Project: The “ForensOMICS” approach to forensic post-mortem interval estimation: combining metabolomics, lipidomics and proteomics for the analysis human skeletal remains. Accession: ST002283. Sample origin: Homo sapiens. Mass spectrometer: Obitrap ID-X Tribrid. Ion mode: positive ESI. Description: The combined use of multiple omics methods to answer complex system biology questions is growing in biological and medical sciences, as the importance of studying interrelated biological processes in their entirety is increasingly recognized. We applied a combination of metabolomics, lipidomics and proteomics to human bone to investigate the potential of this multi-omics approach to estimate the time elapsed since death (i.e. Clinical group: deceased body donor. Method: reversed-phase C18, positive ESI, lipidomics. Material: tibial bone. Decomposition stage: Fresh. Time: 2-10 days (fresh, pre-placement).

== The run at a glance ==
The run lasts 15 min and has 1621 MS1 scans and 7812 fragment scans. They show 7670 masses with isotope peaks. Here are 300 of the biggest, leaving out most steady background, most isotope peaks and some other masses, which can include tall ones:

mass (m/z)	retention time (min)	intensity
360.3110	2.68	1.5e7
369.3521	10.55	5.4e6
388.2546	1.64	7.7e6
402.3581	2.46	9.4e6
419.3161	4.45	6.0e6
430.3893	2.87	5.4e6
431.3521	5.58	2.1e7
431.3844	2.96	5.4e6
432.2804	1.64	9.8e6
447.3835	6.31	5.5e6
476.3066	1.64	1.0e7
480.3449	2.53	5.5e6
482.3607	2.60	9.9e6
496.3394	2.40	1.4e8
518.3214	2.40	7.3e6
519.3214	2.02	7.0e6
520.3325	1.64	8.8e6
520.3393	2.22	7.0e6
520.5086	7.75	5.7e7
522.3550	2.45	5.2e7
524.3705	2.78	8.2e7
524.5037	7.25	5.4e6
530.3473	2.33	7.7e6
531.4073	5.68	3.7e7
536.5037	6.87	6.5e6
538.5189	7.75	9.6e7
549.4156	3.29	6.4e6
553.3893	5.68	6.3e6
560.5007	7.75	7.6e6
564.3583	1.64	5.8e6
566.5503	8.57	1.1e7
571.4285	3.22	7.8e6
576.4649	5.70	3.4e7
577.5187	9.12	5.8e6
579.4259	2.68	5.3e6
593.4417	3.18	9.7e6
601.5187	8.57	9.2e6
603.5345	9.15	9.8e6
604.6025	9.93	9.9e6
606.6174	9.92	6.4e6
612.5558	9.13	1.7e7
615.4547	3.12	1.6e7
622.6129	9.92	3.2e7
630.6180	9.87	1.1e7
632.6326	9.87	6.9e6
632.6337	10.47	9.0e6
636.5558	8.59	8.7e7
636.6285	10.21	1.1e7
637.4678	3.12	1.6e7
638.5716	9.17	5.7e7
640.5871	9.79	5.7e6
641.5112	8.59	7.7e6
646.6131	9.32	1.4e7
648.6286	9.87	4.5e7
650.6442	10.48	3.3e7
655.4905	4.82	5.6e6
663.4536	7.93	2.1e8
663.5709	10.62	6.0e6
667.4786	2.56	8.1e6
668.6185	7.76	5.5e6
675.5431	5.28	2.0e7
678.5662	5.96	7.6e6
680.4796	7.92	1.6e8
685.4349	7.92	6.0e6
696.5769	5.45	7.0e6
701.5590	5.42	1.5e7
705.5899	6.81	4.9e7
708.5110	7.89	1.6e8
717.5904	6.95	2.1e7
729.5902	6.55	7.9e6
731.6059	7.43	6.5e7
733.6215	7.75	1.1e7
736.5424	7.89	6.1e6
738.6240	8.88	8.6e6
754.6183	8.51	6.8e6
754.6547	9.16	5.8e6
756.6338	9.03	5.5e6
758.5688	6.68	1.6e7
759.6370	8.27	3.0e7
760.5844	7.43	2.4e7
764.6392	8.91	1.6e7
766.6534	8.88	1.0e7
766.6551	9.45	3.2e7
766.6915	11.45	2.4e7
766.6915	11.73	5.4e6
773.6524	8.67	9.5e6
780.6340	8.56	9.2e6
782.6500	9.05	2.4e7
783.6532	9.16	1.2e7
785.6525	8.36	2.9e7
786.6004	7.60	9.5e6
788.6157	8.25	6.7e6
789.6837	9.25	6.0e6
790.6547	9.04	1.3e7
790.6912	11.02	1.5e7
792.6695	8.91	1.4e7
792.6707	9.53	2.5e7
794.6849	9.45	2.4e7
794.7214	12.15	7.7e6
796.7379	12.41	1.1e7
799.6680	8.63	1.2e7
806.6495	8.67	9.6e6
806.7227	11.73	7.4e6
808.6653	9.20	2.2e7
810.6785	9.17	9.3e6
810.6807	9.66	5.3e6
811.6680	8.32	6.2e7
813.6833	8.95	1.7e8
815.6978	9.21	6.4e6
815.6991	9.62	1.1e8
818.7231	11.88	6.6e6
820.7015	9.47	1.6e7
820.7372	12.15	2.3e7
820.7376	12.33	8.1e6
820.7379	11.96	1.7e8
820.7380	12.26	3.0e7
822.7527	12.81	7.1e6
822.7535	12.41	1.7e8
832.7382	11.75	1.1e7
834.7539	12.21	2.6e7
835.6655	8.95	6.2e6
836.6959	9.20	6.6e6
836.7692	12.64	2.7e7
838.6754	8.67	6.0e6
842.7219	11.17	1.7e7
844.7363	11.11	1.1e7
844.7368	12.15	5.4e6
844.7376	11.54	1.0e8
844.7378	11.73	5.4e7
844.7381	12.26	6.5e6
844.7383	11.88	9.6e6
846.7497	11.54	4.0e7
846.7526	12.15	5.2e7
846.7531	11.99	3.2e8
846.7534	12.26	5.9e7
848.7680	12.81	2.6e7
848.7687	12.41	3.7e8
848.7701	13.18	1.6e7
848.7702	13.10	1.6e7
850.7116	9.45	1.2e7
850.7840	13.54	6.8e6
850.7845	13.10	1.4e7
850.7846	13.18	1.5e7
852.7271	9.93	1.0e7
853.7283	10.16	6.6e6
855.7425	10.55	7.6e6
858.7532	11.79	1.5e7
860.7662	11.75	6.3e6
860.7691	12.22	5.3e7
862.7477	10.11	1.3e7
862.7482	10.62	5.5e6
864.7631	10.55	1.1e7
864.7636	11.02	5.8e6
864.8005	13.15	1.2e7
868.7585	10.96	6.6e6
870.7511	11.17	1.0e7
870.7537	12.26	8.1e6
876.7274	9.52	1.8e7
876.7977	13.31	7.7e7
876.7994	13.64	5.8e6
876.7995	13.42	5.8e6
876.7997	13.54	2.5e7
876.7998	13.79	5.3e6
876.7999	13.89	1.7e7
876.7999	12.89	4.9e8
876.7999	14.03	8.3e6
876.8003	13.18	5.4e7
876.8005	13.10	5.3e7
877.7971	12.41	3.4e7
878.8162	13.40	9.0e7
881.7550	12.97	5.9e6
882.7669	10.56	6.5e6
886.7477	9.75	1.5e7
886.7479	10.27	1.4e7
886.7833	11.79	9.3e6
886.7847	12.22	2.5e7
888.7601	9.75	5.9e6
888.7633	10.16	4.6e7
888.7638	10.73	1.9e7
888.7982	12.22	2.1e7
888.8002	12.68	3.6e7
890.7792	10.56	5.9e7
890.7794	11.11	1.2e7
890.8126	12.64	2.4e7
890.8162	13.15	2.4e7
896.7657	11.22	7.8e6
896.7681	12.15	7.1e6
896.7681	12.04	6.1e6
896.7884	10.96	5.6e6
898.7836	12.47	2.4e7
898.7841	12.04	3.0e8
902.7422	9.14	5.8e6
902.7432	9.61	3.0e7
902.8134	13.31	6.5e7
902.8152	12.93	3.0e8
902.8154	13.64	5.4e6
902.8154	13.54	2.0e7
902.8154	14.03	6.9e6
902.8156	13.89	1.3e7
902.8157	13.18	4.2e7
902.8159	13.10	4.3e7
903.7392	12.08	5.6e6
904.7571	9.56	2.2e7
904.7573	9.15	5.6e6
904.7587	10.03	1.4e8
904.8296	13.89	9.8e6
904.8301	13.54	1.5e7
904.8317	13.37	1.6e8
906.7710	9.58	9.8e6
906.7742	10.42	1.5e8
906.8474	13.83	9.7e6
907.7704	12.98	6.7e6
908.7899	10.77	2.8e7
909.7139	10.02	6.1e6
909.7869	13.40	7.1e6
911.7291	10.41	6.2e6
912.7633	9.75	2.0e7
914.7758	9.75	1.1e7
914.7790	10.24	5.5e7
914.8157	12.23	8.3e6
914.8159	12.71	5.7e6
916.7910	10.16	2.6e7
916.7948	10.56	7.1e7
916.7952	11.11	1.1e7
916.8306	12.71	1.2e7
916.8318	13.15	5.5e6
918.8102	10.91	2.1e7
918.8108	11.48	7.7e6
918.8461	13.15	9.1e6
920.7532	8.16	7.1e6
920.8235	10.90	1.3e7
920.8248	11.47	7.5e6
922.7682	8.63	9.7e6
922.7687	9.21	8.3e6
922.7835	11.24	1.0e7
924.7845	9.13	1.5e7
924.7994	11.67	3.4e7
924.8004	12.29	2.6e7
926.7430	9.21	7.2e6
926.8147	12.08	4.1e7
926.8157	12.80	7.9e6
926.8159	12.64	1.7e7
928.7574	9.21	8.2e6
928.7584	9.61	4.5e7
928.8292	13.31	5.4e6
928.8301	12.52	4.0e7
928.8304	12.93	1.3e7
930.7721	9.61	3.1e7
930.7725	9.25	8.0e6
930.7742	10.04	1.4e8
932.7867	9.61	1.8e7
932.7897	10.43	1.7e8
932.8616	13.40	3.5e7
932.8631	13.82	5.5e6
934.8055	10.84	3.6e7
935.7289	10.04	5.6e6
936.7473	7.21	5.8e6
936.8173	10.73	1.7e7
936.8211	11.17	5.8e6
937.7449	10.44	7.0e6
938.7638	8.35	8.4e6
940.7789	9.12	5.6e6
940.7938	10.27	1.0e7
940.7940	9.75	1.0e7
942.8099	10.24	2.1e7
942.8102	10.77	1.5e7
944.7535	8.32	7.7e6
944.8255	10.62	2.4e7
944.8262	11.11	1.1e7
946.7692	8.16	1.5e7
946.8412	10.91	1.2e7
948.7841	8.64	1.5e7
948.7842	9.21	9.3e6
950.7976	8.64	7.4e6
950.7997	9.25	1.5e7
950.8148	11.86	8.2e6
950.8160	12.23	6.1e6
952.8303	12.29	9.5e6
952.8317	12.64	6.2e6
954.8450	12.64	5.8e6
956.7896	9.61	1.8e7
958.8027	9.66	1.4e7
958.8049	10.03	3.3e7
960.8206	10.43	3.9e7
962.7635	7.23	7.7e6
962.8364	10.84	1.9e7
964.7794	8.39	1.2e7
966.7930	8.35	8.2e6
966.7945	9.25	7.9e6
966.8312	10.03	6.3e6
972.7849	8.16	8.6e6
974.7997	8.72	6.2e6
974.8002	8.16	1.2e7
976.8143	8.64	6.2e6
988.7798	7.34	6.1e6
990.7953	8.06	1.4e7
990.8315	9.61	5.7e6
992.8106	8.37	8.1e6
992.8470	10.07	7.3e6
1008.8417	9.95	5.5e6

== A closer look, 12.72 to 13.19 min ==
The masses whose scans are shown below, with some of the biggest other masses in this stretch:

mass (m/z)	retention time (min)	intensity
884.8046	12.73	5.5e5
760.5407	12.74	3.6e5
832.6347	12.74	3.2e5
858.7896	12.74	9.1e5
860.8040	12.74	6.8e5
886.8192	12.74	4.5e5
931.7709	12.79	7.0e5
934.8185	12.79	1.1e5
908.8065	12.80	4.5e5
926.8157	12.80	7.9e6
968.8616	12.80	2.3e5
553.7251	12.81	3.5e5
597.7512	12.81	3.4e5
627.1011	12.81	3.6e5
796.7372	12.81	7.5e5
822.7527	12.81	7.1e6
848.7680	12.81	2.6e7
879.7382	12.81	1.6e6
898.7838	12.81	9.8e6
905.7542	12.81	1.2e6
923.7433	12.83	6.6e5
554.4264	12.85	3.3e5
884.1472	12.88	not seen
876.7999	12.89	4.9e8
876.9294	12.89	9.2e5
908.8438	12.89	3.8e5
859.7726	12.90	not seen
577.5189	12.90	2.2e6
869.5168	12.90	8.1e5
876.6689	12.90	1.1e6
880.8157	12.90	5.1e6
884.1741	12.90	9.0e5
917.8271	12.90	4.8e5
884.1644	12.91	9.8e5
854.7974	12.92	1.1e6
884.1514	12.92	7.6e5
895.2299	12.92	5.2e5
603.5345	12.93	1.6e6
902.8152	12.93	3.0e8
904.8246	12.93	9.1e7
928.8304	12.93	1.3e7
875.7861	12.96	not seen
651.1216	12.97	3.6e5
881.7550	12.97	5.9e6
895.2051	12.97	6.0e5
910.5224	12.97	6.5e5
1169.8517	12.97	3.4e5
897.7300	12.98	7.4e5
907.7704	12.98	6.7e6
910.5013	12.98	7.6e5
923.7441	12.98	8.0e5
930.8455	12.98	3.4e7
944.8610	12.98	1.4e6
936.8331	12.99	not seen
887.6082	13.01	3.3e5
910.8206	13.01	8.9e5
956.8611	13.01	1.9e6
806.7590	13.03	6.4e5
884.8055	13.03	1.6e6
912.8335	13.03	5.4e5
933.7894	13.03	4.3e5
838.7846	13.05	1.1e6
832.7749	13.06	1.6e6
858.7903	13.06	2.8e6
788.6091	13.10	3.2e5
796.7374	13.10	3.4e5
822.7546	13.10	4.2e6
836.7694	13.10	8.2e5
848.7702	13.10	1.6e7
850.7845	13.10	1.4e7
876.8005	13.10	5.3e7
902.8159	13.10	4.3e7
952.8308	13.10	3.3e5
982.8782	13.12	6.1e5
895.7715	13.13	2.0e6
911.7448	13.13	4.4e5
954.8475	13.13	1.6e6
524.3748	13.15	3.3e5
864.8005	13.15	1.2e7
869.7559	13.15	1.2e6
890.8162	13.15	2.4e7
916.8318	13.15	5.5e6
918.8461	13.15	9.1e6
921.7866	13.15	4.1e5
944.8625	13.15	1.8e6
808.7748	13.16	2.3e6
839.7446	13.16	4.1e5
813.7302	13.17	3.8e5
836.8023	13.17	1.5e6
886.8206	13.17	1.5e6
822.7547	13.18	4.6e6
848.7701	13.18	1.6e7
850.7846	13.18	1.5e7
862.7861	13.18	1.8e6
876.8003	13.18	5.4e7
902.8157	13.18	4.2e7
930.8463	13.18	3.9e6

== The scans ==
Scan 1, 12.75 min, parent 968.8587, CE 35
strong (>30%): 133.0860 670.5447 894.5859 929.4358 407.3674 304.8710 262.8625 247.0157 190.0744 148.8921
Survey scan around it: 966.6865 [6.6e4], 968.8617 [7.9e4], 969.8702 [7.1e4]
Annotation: Best ion formula, uncertain: C62H114NO6+. This scan alone may not settle the call. Some main peaks are unassigned, so the spectrum may be mixed.

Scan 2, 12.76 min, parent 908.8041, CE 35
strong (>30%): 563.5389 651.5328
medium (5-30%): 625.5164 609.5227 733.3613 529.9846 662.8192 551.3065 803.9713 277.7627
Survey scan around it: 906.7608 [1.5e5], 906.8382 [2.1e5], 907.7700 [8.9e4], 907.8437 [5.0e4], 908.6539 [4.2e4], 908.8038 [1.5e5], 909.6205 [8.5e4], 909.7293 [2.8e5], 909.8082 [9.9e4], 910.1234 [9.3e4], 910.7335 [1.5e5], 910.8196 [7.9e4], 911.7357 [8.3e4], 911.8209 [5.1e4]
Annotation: Best ion formula, uncertain: C59H106NO5+.
Assigned peaks:
- 563.5389 C37H71O3+
- 609.5227 C41H69O3+
- 625.5164 C41H69O4+
- 651.5328 C43H71O4+

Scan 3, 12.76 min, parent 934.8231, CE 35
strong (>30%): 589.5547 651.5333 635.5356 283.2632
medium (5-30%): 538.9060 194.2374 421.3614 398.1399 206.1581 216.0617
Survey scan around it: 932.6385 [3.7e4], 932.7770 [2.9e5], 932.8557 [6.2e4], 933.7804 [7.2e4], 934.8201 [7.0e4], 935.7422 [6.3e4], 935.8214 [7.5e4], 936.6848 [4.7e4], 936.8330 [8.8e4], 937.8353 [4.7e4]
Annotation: No formula scored well. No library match.

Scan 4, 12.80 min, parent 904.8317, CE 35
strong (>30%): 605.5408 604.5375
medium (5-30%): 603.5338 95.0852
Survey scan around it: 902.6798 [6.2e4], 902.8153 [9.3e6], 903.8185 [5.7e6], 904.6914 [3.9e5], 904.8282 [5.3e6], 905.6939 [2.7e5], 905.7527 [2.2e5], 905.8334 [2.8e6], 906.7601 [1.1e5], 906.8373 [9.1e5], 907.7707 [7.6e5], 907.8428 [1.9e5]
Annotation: Composition C57H110NO6+; not identified further. This scan alone may not settle the call.

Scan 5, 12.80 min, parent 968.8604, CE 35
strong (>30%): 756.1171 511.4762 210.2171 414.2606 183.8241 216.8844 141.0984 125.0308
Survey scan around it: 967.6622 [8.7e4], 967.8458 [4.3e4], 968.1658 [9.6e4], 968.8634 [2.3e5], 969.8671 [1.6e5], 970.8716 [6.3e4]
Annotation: Best ion formula, uncertain: C62H114NO6+. This scan alone may not settle the call. Some main peaks are unassigned, so the spectrum may be mixed.

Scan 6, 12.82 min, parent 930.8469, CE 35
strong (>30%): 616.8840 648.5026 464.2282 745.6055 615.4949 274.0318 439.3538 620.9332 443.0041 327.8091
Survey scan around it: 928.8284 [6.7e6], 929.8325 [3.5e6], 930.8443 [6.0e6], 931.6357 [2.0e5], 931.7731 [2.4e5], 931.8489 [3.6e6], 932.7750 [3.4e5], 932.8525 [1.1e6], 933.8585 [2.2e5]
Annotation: Best ion formula, uncertain: C59H112NO6+. Some main peaks are unassigned, so the spectrum may be mixed.

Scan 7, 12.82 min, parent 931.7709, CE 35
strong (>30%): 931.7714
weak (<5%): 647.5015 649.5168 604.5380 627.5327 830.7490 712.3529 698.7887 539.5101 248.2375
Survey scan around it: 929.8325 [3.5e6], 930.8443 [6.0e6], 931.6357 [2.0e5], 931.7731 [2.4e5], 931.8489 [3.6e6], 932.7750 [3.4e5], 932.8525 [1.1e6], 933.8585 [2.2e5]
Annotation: No formula scored well. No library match. The spectrum may be mixed.

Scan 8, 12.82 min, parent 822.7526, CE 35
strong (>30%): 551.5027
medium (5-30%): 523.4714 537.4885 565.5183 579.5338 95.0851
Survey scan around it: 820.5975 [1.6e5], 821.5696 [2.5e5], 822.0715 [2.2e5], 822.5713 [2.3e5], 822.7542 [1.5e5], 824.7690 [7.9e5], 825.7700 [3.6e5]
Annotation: Best ion formula, uncertain: C51H100NO6+. The spectrum may be mixed.
Assigned peaks:
- 95.0851 C7H11+
- 523.4714 C33H63O4+
- 551.5027 C35H67O4+
- 565.5183 C36H69O4+
- 579.5338 C37H71O4+

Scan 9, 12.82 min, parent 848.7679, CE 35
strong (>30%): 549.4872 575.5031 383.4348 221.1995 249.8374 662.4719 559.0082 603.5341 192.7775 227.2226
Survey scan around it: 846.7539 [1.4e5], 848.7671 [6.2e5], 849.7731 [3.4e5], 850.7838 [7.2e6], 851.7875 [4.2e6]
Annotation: Composition C53H102NO6+; not identified further. Some main peaks are unassigned, so the spectrum may be mixed.

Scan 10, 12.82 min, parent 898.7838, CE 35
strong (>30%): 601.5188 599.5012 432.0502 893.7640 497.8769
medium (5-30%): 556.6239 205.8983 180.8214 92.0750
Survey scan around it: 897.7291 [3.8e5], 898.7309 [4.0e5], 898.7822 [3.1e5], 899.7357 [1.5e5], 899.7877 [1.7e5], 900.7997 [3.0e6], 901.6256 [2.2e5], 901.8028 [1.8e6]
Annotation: Composition C55H105NNaO6+; not identified further. Another ion of the same compound would help confirm this. The spectrum may be mixed.

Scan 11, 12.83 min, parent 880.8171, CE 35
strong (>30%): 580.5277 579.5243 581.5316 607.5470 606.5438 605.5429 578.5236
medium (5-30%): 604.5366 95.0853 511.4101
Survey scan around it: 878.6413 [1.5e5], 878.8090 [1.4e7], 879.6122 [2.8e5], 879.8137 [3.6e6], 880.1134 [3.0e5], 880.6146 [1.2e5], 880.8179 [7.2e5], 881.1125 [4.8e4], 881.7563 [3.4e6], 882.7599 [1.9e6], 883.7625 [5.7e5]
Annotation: Fragments with one fitting formula: 95.0853 C7H11+. No formula scored well. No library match.

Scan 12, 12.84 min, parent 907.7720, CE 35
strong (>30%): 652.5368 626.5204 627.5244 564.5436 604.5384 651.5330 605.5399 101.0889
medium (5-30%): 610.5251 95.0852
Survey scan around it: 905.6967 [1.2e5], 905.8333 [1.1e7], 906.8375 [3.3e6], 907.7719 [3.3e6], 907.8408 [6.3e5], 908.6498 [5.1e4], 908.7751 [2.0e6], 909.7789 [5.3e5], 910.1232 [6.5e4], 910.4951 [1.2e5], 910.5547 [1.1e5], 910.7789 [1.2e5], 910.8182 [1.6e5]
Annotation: Best ion formula, uncertain: C57H104NaO6+. This scan alone may not settle the call.

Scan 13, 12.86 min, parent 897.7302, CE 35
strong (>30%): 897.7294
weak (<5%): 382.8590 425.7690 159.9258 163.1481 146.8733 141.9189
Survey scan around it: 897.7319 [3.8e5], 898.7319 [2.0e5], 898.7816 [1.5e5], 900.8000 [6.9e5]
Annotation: Composition C55H102KO6+; not identified further. Another ion of the same compound would help confirm this.

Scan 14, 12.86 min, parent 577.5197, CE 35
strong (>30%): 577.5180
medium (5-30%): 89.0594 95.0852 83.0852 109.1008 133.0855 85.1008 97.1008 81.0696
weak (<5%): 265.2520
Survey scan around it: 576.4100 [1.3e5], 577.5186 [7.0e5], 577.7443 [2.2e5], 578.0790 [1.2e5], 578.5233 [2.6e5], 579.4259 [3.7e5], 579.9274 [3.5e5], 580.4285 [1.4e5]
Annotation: Ion C37H69O4+, likely [M+H-H2O]+ of C37H70O5; structure open. Likely class: Glycerolipids.
Assigned peaks:
- 81.0696 C6H9+
- 83.0852 C6H11+
- 85.1008 C6H13+
- 95.0852 C7H11+
- 97.1008 C7H13+
- 109.1008 C8H13+
- 265.2520 C18H33O+
- 577.5180 C37H69O4+ (precursor)

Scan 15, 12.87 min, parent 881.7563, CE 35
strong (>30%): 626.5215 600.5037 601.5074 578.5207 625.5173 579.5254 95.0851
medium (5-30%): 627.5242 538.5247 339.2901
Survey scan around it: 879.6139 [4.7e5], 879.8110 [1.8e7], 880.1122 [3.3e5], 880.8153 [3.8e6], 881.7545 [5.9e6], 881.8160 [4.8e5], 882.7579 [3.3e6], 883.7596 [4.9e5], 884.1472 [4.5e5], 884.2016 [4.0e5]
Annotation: Composition C55H102NaO6+; not identified further. This scan alone may not settle the call.

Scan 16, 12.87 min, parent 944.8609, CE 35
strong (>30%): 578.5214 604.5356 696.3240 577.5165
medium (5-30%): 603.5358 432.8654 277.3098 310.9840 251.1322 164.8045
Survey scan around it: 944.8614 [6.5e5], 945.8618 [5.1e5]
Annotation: Composition C60H114NO6+; not identified further.

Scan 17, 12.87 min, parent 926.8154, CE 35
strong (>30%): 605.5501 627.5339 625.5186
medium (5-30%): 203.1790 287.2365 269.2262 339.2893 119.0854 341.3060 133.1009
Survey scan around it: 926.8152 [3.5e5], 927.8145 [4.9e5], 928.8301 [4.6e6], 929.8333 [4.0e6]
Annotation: Fragments with one fitting formula: 133.1009 C10H13+, 119.0854 C9H11+. No formula scored well. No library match.

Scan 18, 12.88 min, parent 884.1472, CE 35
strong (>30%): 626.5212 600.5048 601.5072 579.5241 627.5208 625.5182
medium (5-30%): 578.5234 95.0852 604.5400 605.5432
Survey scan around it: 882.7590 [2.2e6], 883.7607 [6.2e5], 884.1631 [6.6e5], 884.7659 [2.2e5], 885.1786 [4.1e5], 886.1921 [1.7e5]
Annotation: Fragments with one fitting formula: 95.0852 C7H11+. No formula scored well. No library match.

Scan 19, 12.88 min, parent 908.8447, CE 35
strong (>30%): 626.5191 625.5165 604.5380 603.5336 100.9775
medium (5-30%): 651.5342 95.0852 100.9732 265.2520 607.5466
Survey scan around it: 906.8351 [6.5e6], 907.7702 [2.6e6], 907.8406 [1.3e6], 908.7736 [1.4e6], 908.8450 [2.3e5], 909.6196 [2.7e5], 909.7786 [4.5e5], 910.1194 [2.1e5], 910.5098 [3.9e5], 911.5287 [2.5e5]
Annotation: Fragments with one fitting formula: 95.0852 C7H11+. No formula scored well. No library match. The spectrum may be mixed.

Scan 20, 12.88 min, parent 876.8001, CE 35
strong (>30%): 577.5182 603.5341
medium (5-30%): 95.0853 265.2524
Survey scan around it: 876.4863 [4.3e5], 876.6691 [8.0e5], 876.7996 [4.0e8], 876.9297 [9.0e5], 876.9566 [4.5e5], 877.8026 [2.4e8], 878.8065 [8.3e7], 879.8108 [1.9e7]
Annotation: [M+NH4]+ of TG 52:2, C55H102O6 (rule-based lipid annotation).
Assigned peaks:
- 95.0853 C7H11+
- 265.2524 C18H33O+
- 577.5182 C37H69O4+
- 603.5341 C39H71O4+

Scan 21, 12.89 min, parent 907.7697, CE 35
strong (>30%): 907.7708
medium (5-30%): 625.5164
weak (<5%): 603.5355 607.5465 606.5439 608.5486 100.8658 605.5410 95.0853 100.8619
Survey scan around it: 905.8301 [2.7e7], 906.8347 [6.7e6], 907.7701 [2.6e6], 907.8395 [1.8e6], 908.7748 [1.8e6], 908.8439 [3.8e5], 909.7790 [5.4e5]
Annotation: Ion C57H104NaO6+, likely [M+Na]+ of C57H104O6; structure open.

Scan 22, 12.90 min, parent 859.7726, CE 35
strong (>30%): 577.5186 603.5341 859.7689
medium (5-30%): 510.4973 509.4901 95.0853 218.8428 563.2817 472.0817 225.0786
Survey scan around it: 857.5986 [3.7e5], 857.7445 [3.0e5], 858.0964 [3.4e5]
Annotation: Best ion formula, uncertain: C55H103O6+.
Assigned peaks:
- 95.0853 C7H11+
- 509.4901 C33H65O3+
- 577.5186 C37H69O4+
- 603.5341 C39H71O4+
- 859.7689 C55H103O6+ (precursor)

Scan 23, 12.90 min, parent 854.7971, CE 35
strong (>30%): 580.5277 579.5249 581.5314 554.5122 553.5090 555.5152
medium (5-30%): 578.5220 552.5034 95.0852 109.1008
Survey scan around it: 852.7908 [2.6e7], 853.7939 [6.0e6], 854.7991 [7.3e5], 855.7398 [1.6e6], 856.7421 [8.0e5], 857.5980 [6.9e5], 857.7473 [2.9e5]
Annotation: Fragments with one fitting formula: 109.1008 C8H13+, 95.0852 C7H11+. No formula scored well. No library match.

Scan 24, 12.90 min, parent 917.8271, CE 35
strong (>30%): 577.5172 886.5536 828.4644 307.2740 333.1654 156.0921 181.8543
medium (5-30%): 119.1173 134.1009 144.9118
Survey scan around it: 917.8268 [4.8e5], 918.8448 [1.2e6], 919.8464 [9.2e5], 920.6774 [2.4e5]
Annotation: Best ion formula, uncertain: C57H109N2O6+. Another ion of the same compound would help confirm this.

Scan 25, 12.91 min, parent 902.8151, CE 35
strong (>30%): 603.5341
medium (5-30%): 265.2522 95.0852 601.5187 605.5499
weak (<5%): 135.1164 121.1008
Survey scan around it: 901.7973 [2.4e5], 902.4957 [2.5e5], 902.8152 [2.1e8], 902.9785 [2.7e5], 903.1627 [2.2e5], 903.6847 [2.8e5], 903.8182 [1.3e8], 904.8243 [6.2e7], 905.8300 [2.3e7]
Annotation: triacylglycerol; TG 54:3; C57H104O6; [M+NH4]+.
Assigned peaks:
- 95.0852 C7H11+
- 121.1008 C9H13+
- 135.1164 C10H15+
- 265.2522 C18H33O+
- 601.5187 C39H69O4+
- 603.5341 C39H71O4+
- 605.5499 C39H73O4+

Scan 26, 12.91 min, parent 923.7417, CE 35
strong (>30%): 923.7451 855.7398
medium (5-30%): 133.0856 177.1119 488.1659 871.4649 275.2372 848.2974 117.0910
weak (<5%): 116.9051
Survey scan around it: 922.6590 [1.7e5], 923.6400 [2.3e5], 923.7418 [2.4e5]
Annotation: Elutes with scan 25, and the two masses fit one molecule, C57H104O6, as [M+NH4]+ there and [M+K]+ here. That would make the ion C57H104KO6+.
Assigned peaks:
- 117.0910 C6H13O2+
- 275.2372 C19H31O+
- 855.7398 C55H99O6+
- 923.7451 C57H104KO6+ (precursor)

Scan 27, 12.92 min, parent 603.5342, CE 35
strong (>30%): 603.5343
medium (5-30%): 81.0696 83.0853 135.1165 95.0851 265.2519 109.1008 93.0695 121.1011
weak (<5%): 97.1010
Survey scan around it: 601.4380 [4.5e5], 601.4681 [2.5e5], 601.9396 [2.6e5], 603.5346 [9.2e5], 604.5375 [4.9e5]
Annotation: Comes out with scan 25, which has this ion among its fragments, so it may be a piece broken off in the ion source. Going by this scan only: Ion C39H71O4+, likely [M+H-H2O]+ of C39H72O5; structure open. Likely class: Glycerolipids.
Assigned peaks:
- 81.0696 C6H9+
- 83.0853 C6H11+
- 93.0695 C7H9+
- 95.0851 C7H11+
- 97.1010 C7H13+
- 109.1008 C8H13+
- 121.1011 C9H13+
- 135.1165 C10H15+
- 265.2519 C18H33O+
- 603.5343 C39H71O4+ (precursor)

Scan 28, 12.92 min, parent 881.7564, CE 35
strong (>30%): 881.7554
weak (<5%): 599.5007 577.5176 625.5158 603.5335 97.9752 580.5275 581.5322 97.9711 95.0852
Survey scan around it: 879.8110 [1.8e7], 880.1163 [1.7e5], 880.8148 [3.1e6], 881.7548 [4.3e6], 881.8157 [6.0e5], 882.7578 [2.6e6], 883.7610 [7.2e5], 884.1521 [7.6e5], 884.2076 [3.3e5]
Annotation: Ion C55H102NaO6+, likely [M+Na]+ of C55H102O6; structure open. Likely class: Glycerolipids.
Assigned peaks:
- 95.0852 C7H11+
- 577.5176 C37H69O4+
- 603.5335 C39H71O4+
- 625.5158 C39H70NaO4+
- 881.7554 C55H102NaO6+ (precursor)

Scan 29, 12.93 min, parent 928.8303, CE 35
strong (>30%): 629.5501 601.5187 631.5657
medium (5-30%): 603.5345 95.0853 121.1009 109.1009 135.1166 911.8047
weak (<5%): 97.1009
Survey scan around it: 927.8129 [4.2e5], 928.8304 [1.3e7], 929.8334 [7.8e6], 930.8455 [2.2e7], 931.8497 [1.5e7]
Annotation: triacylglycerol; TG 56:4; C59H106O6; [M+NH4]+.
Assigned peaks:
- 95.0853 C7H11+
- 97.1009 C7H13+
- 109.1009 C8H13+
- 121.1009 C9H13+
- 135.1166 C10H15+
- 601.5187 C39H69O4+
- 603.5345 C39H71O4+
- 629.5501 C41H73O4+
- 631.5657 C41H75O4+
- 911.8047 C59H107O6+

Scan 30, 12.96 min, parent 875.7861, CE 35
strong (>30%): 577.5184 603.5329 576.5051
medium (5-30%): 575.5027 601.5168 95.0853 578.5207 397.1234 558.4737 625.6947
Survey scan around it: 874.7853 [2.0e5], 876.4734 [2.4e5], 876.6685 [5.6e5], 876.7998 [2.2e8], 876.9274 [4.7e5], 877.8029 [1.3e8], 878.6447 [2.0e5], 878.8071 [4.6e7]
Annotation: Best ion formula, uncertain: C55H104NO6+.

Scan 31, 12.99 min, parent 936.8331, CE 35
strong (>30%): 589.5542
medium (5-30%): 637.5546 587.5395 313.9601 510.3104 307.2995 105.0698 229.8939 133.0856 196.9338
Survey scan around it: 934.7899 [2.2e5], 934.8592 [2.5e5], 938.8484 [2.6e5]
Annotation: Ion C61H110NO5+, likely [M+NH4]+ of C61H106O5; structure open. Likely class: Glycerolipids. This scan alone may not settle the call.
Assigned peaks:
- 105.0698 C8H9+
- 307.2995 C21H39O+
- 587.5395 C39H71O3+
- 589.5542 C39H73O3+
- 637.5546 C43H73O3+

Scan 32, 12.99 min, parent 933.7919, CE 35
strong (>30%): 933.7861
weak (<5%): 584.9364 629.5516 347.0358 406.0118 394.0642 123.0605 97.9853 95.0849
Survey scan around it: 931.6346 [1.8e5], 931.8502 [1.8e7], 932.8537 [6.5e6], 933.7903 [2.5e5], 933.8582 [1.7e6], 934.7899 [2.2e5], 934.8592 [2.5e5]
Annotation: Best ion formula, uncertain: C61H105O6+. This scan alone may not settle the call. The spectrum may be mixed.

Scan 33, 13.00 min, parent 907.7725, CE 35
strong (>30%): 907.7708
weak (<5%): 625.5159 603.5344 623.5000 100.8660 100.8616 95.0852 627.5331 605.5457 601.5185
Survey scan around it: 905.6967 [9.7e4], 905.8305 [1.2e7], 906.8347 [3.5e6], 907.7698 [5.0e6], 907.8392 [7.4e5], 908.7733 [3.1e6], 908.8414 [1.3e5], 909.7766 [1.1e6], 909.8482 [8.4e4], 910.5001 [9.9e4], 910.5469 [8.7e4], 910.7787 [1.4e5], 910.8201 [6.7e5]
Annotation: Elutes with scan 25, and together they fit one molecule, C57H104O6, as [M+NH4]+ there and [M+Na]+ here. That would make the ion C57H104NaO6+.
Assigned peaks:
- 95.0852 C7H11+
- 601.5185 C39H69O4+
- 603.5344 C39H71O4+
- 605.5457 C37H74NaO4+
- 623.5000 C39H68NaO4+
- 907.7708 C57H104NaO6+ (precursor)

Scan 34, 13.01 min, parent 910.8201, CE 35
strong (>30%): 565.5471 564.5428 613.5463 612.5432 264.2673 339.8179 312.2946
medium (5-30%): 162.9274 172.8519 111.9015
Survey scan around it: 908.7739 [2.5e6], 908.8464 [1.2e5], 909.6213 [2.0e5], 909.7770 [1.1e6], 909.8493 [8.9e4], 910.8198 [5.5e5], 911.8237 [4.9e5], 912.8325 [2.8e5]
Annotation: Composition C59H108NO5+; not identified further. This scan alone may not settle the call.

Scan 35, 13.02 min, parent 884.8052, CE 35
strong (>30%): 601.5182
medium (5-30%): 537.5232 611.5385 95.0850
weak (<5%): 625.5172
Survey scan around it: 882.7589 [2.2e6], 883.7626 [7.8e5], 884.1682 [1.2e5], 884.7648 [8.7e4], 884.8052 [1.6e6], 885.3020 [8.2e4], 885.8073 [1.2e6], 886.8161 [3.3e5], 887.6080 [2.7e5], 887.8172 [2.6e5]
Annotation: Ion C57H106NO5+, likely [M+NH4]+ of C57H102O5; structure open. Likely class: Glycerolipids.
Assigned peaks:
- 95.0850 C7H11+
- 537.5232 C35H69O3+
- 601.5182 C39H69O4+
- 611.5385 C41H71O3+

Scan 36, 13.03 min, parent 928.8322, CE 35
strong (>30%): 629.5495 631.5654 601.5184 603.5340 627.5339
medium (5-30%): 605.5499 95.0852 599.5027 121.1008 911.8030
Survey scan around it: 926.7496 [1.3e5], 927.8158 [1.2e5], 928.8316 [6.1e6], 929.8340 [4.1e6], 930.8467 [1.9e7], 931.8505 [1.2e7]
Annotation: Level 3: TG 56:4 | C59H106O6 | [M+NH4]+.
Assigned peaks:
- 95.0852 C7H11+
- 121.1008 C9H13+
- 599.5027 C39H67O4+
- 601.5184 C39H69O4+
- 603.5340 C39H71O4+
- 605.5499 C39H73O4+
- 627.5339 C41H71O4+
- 629.5495 C41H73O4+
- 631.5654 C41H75O4+
- 911.8030 C59H107O6+

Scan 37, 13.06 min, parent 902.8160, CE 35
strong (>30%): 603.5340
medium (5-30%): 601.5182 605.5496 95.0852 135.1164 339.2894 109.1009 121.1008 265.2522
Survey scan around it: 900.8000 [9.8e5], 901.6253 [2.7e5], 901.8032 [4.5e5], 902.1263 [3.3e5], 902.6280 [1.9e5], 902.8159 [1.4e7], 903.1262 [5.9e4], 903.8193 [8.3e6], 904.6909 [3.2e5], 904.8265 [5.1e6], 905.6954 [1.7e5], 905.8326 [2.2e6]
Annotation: Lipid: TG 54:3 (C57H104O6, [M+NH4]+).
Assigned peaks:
- 95.0852 C7H11+
- 109.1009 C8H13+
- 121.1008 C9H13+
- 135.1164 C10H15+
- 265.2522 C18H33O+
- 339.2894 C21H39O3+
- 601.5182 C39H69O4+
- 603.5340 C39H71O4+
- 605.5496 C39H73O4+

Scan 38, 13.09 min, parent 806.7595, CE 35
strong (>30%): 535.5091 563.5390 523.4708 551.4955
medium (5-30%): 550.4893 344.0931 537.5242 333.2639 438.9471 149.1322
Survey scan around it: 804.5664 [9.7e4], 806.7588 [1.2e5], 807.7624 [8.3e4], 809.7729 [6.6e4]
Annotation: Best ion formula, uncertain: C51H100NO5+.
Assigned peaks:
- 149.1322 C11H17+
- 333.2639 C18H37O5+
- 523.4708 C33H63O4+
- 535.5091 C35H67O3+
- 537.5242 C35H69O3+
- 563.5390 C37H71O3+

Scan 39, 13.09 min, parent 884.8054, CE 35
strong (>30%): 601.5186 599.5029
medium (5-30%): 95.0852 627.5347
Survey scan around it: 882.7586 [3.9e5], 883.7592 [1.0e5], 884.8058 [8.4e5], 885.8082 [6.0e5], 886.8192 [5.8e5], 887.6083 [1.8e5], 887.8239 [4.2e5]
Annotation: Ion C57H106NO5+, likely [M+NH4]+ of C57H102O5; structure open. Likely class: Glycerolipids.
Assigned peaks:
- 95.0852 C7H11+
- 599.5029 C39H67O4+
- 601.5186 C39H69O4+
- 627.5347 C41H71O4+

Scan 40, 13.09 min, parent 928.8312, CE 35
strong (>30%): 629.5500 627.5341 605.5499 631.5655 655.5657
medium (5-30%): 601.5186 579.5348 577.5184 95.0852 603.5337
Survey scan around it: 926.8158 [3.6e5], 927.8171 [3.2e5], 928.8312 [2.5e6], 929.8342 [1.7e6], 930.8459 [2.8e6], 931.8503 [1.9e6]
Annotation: triacylglycerol; TG 56:4; C59H106O6; [M+NH4]+. Only the total of carbons and double bonds is known.
Assigned peaks:
- 95.0852 C7H11+
- 577.5184 C37H69O4+
- 579.5348 C37H71O4+
- 601.5186 C39H69O4+
- 603.5337 C39H71O4+
- 605.5499 C39H73O4+
- 627.5341 C41H71O4+
- 629.5500 C41H73O4+
- 631.5655 C41H75O4+
- 655.5657 C43H75O4+

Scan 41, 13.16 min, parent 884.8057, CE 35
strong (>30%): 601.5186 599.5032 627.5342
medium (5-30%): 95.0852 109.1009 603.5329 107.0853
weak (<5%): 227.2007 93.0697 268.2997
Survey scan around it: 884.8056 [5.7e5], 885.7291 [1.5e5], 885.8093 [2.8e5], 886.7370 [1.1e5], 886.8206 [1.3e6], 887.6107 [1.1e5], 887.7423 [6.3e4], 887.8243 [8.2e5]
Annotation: Ion C57H106NO5+, likely [M+NH4]+ of C57H102O5; structure open. Likely class: Glycerolipids.
Assigned peaks:
- 93.0697 C7H9+
- 95.0852 C7H11+
- 107.0853 C8H11+
- 109.1009 C8H13+
- 227.2007 C14H27O2+
- 268.2997 C18H38N+
- 599.5032 C39H67O4+
- 601.5186 C39H69O4+
- 603.5329 C39H71O4+
- 627.5342 C41H71O4+

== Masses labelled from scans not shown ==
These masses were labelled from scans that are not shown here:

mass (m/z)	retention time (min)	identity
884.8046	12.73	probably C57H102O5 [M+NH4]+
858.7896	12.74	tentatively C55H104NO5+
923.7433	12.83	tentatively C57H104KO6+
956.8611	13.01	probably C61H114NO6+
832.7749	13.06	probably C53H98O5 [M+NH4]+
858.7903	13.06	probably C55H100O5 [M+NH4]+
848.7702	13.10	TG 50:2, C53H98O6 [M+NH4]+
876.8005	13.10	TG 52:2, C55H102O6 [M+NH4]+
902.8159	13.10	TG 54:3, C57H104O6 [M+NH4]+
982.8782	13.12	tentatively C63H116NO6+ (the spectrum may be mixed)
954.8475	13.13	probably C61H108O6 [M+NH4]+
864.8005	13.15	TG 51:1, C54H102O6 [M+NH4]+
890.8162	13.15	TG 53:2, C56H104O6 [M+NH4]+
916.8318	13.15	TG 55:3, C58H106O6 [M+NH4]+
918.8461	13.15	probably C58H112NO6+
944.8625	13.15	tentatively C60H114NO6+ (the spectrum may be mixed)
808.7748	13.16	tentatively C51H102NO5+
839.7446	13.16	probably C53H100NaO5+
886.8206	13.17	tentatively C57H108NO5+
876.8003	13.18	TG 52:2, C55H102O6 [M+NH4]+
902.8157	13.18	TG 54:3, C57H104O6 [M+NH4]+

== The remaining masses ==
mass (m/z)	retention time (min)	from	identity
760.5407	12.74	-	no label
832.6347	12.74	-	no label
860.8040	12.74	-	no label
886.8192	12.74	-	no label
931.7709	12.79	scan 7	no label
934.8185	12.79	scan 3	no label
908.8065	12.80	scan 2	tentatively C59H106NO5+
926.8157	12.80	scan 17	no label
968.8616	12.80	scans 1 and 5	tentatively C62H114NO6+ (the spectrum may be mixed)
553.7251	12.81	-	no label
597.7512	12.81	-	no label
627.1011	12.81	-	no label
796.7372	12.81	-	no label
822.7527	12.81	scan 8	tentatively C51H100NO6+ (the spectrum may be mixed)
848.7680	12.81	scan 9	probably C53H102NO6+ (the spectrum may be mixed)
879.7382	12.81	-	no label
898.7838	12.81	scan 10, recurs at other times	probably C55H105NNaO6+ (the spectrum may be mixed) (perhaps background, or a peak's tail)
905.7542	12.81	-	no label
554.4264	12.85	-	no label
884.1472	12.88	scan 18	no label
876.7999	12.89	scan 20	TG 52:2, C55H102O6 [M+NH4]+
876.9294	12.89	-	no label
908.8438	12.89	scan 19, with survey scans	probably an isotope peak of 902.8152
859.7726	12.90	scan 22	tentatively C55H103O6+ (not in the survey scan, so doubtful)
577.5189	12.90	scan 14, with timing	C37H69O4+, probably an in-source fragment of the molecule that gives 876.7999 (TG 52:2)
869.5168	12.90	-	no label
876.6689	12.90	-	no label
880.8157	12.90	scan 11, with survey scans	probably an isotope peak of 876.7999
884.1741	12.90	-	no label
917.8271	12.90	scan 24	tentatively C57H109N2O6+
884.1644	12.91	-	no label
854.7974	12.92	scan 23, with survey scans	probably an isotope peak of 850.7841
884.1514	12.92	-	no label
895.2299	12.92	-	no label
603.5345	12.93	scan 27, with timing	C39H71O4+, probably an in-source fragment of the molecule that gives 902.8152 (TG 54:3)
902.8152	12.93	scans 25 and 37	TG 54:3, C57H104O6 [M+NH4]+
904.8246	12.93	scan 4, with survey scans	probably an isotope peak of 902.8152, and not the ion that its scan alone suggests
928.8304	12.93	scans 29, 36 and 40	TG 56:4, C59H106O6 [M+NH4]+
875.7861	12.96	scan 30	perhaps an isotope peak of C55H104NO6+ (not in the survey scan, so doubtful)
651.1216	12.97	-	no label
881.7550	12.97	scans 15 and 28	probably C55H102O6 [M+Na]+
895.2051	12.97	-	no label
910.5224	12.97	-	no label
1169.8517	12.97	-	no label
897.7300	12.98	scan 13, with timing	probably [M+K]+ of the molecule that gives 881.7550 (C55H102O6)
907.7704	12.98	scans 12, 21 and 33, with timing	probably [M+Na]+ of the molecule that gives 902.8152 (TG 54:3)
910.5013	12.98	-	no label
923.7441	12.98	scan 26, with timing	probably [M+K]+ of the molecule that gives 902.8152 (TG 54:3)
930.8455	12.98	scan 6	tentatively C59H112NO6+ (the spectrum may be mixed)
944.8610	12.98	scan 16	probably C60H114NO6+
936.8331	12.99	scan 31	probably C61H106O5 [M+NH4]+ (not in the survey scan, so doubtful)
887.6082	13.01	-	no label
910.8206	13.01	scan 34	probably C59H108NO5+
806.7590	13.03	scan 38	tentatively C51H100NO5+
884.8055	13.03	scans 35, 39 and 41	probably C57H102O5 [M+NH4]+
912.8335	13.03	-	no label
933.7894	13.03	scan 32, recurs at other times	tentatively C61H105O6+ (the spectrum may be mixed) (perhaps background, or a peak's tail)
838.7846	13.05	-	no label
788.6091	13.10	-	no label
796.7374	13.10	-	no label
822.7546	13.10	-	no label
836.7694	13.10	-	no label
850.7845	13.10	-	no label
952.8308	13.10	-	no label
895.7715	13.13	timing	probably [M+Na]+ of the molecule that gives 890.8162 (TG 53:2)
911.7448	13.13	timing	probably [M+K]+ of the molecule that gives 890.8162 (TG 53:2)
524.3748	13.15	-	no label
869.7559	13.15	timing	probably [M+Na]+ of the molecule that gives 864.8005 (TG 51:1)
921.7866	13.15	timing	probably [M+Na]+ of the molecule that gives 916.8318 (TG 55:3)
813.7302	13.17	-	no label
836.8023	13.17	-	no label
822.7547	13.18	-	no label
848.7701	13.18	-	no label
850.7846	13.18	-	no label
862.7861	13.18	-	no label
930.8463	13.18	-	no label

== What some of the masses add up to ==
- At 12.89 min, 2 masses probably come from one molecule, TG 52:2 (C55H102O6): 876.7999 [M+NH4]+ and 577.5189 fragment.
- At 12.93 min, 4 masses probably come from one molecule, TG 54:3 (C57H104O6): 902.8152 [M+NH4]+, 907.7704 [M+Na]+, 923.7441 [M+K]+ and 603.5345 fragment.
- At 12.97 min, 2 masses probably come from one molecule, C55H102O6: 881.7550 [M+Na]+ and 897.7300 [M+K]+.
- At 13.15 min, 3 masses probably come from one molecule, TG 53:2 (C56H104O6): 890.8162 [M+NH4]+, 895.7715 [M+Na]+ and 911.7448 [M+K]+.
- At 13.15 min, 2 masses probably come from one molecule, TG 51:1 (C54H102O6): 864.8005 [M+NH4]+ and 869.7559 [M+Na]+.
- At 13.15 min, 2 masses probably come from one molecule, TG 55:3 (C58H106O6): 916.8318 [M+NH4]+ and 921.7866 [M+Na]+.